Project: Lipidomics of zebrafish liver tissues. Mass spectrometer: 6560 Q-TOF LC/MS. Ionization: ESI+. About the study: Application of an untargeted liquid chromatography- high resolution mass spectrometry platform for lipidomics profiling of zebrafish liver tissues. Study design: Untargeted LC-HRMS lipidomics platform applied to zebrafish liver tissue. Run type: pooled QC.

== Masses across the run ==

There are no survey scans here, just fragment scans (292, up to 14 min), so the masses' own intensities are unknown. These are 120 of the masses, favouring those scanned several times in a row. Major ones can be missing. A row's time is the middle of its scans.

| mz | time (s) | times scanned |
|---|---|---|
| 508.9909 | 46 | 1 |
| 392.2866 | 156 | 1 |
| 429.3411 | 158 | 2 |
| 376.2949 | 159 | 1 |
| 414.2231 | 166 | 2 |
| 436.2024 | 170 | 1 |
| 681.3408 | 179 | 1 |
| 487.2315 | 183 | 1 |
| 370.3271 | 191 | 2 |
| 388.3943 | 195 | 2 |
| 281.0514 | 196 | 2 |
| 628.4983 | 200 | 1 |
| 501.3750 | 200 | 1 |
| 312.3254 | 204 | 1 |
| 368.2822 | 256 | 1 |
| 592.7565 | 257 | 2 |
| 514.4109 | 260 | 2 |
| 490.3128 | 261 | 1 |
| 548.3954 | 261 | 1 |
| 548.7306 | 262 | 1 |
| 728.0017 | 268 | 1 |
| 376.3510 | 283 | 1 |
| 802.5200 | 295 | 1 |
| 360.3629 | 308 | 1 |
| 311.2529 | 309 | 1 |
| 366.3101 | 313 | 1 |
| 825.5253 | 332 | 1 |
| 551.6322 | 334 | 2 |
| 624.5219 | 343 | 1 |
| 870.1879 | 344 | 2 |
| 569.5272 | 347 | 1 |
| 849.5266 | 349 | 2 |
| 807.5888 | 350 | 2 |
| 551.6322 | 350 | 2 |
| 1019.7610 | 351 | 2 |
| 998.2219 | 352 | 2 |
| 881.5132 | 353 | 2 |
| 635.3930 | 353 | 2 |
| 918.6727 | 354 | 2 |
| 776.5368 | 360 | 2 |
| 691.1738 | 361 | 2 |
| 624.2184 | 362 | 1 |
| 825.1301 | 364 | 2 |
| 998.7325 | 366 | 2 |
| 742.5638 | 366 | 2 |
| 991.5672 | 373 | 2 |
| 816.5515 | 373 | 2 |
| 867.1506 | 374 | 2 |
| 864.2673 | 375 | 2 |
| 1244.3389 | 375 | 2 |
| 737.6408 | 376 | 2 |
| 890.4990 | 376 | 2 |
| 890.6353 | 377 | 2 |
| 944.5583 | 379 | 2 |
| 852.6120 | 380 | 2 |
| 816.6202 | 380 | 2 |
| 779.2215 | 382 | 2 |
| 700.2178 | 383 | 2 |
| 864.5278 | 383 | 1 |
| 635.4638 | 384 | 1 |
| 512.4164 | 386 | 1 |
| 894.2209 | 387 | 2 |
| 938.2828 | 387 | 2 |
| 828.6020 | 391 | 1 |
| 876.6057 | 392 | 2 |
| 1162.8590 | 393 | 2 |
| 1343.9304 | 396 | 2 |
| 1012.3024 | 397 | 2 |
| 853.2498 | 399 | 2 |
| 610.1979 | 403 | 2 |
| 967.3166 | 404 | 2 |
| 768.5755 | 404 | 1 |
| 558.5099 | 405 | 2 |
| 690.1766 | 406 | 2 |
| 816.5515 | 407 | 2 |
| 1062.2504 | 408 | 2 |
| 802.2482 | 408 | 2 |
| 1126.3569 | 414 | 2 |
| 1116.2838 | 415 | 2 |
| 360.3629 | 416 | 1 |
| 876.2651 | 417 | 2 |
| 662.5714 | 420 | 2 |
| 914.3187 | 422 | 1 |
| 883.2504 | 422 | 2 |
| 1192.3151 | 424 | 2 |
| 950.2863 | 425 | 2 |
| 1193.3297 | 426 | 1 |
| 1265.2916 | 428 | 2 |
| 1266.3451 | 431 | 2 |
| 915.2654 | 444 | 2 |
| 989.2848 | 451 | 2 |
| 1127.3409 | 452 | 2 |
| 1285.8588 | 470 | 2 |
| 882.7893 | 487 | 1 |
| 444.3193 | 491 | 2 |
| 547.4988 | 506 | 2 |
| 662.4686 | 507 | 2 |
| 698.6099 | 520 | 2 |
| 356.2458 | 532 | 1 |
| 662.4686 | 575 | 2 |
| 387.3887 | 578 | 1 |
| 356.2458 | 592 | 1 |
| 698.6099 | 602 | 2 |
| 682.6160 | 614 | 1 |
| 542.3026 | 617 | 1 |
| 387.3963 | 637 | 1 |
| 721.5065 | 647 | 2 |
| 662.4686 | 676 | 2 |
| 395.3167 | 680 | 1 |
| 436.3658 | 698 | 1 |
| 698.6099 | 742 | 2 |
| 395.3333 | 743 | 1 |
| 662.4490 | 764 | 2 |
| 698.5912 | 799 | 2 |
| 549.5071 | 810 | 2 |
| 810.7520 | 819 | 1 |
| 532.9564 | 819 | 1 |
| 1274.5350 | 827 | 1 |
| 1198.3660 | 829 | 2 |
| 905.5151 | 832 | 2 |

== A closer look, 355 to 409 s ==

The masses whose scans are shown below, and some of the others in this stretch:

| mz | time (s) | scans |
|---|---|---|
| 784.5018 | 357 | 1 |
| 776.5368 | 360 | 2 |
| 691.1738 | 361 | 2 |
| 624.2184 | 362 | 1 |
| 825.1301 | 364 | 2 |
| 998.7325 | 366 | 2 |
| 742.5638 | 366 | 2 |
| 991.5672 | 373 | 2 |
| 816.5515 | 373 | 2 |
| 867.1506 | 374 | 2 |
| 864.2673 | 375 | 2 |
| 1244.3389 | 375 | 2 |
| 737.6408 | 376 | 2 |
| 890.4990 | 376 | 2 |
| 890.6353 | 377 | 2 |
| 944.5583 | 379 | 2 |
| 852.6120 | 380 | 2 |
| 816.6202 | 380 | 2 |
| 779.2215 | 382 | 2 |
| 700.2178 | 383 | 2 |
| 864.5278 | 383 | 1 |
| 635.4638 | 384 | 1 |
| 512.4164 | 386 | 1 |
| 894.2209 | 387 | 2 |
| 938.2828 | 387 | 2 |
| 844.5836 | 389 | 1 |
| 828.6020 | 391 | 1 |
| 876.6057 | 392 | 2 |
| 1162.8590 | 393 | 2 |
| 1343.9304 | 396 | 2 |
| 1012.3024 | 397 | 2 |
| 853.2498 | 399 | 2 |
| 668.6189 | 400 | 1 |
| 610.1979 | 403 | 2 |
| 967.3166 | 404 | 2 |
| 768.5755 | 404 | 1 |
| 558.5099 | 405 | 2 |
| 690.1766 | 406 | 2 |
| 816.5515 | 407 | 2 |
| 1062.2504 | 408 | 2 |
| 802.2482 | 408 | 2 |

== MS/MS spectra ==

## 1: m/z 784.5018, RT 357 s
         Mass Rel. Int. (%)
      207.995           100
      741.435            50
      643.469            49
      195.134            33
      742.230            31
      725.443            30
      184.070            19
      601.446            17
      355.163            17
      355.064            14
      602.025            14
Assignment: Lipid: PE 40:10 (C45H70NO8P, [M+H]+). Only the total of carbons and double bonds is known.
Peaks:
- 725.443 C42H64NO7P+•
- 741.435 C42H64NO8P+•

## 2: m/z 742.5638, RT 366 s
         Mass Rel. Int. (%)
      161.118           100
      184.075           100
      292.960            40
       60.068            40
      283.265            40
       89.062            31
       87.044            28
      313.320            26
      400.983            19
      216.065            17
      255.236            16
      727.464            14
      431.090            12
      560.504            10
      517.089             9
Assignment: Low-mass fragments fit 161.118 C8H17O3+, 87.044 C4H7O2+.

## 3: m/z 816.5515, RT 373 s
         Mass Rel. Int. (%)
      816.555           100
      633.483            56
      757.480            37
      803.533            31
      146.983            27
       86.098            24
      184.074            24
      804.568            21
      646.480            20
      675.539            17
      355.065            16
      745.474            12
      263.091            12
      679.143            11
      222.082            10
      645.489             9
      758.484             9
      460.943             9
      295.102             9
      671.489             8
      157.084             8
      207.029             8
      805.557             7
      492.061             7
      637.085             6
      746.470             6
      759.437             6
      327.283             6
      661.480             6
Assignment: Ion formula probably C45H80NNaO8P+. This ion alone may not settle the call.

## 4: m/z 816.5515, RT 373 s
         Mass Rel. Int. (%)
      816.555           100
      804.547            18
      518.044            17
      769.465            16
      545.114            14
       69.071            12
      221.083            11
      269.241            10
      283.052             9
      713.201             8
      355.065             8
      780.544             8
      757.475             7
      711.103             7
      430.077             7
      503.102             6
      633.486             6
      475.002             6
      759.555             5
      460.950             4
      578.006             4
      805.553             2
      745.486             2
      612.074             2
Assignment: Ion formula probably C45H80NNaO8P+. This ion alone may not settle the call.

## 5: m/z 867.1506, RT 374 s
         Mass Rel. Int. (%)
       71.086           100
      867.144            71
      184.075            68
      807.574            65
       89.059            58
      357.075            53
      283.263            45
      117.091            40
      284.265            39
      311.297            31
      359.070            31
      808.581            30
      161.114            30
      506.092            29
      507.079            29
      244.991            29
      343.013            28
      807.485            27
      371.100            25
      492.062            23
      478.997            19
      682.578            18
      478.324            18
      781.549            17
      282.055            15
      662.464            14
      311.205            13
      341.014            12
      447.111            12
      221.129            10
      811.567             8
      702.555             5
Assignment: Low-mass fragments fit 117.091 C6H13O2+, 89.059 C4H9O2+, 71.086 C5H11+. Possible markers: 89.059 (polyethylene glycol unit).

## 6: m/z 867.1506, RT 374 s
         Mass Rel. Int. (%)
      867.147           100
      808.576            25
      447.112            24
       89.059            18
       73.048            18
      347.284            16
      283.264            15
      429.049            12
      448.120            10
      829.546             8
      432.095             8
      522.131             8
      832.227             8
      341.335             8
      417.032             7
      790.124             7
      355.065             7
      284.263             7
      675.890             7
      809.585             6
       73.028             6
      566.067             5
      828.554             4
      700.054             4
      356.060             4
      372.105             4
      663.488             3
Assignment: Low-mass fragments fit 89.059 C4H9O2+, 73.028 C3H5O2+. Possible markers: 89.059 (polyethylene glycol unit).

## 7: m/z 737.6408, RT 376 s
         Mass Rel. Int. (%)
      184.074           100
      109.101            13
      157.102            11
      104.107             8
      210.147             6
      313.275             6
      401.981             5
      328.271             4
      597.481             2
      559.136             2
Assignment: Low-mass fragments fit 157.102 C12H13+, 109.101 C8H13+, 104.107 C5H14NO+.

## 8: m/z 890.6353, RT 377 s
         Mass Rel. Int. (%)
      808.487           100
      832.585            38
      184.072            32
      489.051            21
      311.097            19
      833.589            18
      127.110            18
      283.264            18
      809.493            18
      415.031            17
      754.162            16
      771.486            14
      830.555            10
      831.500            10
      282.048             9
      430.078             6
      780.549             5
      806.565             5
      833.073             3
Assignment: Ion formula probably C51H89NO9P+.

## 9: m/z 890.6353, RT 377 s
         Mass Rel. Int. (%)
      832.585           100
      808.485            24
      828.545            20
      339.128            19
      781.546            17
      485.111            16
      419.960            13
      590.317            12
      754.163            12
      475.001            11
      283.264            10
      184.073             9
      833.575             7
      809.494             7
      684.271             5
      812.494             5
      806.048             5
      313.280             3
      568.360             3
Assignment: Ion formula probably C51H89NO9P+.

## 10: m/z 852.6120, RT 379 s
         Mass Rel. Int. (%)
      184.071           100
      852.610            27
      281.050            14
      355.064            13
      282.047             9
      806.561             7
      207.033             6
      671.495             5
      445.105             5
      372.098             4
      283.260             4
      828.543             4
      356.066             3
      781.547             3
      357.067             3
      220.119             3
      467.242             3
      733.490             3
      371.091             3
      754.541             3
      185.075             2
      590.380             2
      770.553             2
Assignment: Ion formula probably C48H87NO9P+. A better scan would help confirm this.

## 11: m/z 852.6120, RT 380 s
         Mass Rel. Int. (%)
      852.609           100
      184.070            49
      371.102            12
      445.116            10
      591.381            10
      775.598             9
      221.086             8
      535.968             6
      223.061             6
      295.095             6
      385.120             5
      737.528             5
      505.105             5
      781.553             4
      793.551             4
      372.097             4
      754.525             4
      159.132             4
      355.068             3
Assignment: Ion formula probably C48H87NO9P+. A better scan would help confirm this.

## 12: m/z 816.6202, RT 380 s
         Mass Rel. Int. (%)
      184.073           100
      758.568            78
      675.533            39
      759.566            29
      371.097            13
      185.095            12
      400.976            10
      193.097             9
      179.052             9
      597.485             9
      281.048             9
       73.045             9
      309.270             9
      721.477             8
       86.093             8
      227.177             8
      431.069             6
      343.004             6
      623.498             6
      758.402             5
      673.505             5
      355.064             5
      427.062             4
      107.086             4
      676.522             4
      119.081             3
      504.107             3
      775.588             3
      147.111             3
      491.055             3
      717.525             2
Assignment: Tentatively the lipid PS 39:0 (C45H88NO10P, [M+H-H2O]+).
Peaks:
- 107.086 C8H11+
- 184.073 C5H15NO4P+
- 185.095 C13H13O+
- 193.097 C8H18O3P+
- 597.485 C32H70O7P+
- 623.498 C34H72O7P+
- 675.533 C38H76O7P+
- 758.568 C42H81NO8P+ (loss of C3H6O)

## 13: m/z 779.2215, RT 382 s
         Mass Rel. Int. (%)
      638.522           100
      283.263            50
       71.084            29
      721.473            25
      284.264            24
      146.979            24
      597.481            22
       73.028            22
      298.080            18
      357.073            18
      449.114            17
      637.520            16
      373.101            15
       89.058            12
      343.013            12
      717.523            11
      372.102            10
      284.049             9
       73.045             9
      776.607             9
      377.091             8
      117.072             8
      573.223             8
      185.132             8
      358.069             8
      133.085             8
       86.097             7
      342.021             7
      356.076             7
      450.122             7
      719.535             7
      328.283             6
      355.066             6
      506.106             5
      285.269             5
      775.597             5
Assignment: Low-mass fragments fit 86.097 C5H12N+, 73.028 C3H5O2+, 71.084 C5H11+.

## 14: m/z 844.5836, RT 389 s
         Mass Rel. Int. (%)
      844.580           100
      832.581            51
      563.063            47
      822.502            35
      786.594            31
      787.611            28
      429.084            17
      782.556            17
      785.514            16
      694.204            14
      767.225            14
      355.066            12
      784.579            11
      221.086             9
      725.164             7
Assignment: Ion formula probably C47H84NNaO8P+. This ion alone may not settle the call.

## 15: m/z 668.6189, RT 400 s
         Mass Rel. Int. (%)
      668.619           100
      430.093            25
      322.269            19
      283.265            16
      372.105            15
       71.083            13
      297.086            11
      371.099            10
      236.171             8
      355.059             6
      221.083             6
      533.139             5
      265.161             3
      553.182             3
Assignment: Ion formula probably C41H82NO5+. A better scan would help confirm this.

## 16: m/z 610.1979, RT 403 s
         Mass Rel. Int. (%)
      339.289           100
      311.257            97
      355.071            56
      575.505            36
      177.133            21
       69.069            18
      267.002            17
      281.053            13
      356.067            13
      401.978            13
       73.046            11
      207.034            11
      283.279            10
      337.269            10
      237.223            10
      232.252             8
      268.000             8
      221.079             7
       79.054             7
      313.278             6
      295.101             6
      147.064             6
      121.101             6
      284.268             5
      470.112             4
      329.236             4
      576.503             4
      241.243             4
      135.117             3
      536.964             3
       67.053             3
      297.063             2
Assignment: Low-mass fragments fit 121.101 C9H13+, 79.054 C6H7+, 69.069 C5H9+.

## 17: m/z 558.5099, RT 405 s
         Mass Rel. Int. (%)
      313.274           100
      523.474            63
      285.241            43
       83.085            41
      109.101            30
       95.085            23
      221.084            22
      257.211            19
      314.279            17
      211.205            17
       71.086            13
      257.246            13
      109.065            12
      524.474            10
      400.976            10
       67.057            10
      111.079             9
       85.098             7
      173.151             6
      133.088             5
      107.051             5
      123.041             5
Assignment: Ion formula probably C33H68NO5+. Class: Glycerolipids.
Peaks:
- 71.086 C5H11+
- 83.085 C6H11+
- 95.085 C7H11+
- 109.065 C7H9O+
- 109.101 C8H13+
- 211.205 C14H27O+
- 257.211 C15H29O3+
- 257.246 C16H33O2+
- 285.241 C17H33O3+
- 313.274 C19H37O3+
- 523.474 C33H63O4+ (loss of H2O + NH3)

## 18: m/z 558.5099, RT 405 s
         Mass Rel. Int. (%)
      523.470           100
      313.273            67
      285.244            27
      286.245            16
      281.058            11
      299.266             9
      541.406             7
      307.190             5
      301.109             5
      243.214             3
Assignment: Composition C33H68NO5+; not identified further. Class: Glycerolipids.
Peaks:
- 285.244 C20H31N+•
- 313.273 C19H37O3+
- 523.470 C33H63O4+ (loss of H2O + NH3)

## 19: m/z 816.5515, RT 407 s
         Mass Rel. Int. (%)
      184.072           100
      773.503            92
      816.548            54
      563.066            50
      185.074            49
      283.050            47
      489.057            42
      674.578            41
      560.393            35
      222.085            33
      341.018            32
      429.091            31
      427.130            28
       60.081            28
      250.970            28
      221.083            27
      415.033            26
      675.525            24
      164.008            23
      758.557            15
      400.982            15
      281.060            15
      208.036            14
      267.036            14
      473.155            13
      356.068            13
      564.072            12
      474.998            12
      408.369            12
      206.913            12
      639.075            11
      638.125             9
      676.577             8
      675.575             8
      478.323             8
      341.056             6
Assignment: Neutral losses: C2H8NO4P to 675.525. Low-mass fragments fit 60.081 C3H10N+.

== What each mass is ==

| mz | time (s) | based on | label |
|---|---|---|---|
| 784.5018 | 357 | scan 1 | PE 40:10, C45H70NO8P [M+H]+ |
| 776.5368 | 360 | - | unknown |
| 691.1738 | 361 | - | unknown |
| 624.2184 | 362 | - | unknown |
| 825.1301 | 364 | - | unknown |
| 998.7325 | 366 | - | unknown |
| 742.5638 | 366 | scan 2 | unknown |
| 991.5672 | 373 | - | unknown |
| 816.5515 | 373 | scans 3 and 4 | tentatively C45H80NNaO8P+ |
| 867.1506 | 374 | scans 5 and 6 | unknown |
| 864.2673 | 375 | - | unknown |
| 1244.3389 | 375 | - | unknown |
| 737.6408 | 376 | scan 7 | unknown |
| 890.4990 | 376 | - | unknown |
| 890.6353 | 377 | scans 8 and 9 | tentatively C51H89NO9P+ |
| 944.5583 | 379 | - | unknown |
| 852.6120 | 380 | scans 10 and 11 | tentatively C48H87NO9P+ |
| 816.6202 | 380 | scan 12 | tentatively PS 39:0, C45H88NO10P [M+H-H2O]+ |
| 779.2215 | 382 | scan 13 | unknown |
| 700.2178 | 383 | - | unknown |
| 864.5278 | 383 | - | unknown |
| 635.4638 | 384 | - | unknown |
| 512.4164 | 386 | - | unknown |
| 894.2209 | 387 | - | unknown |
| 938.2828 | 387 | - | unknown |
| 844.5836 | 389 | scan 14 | tentatively C47H84NNaO8P+ |
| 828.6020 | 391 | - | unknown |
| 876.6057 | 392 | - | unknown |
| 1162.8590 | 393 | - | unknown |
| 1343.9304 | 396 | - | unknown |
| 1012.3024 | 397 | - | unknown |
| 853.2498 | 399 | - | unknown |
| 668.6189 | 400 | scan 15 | tentatively C41H82NO5+ |
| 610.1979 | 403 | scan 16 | unknown |
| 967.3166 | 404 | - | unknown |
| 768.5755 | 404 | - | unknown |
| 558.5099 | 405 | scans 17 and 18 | tentatively C33H68NO5+ |
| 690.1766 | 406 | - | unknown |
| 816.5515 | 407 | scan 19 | unknown |
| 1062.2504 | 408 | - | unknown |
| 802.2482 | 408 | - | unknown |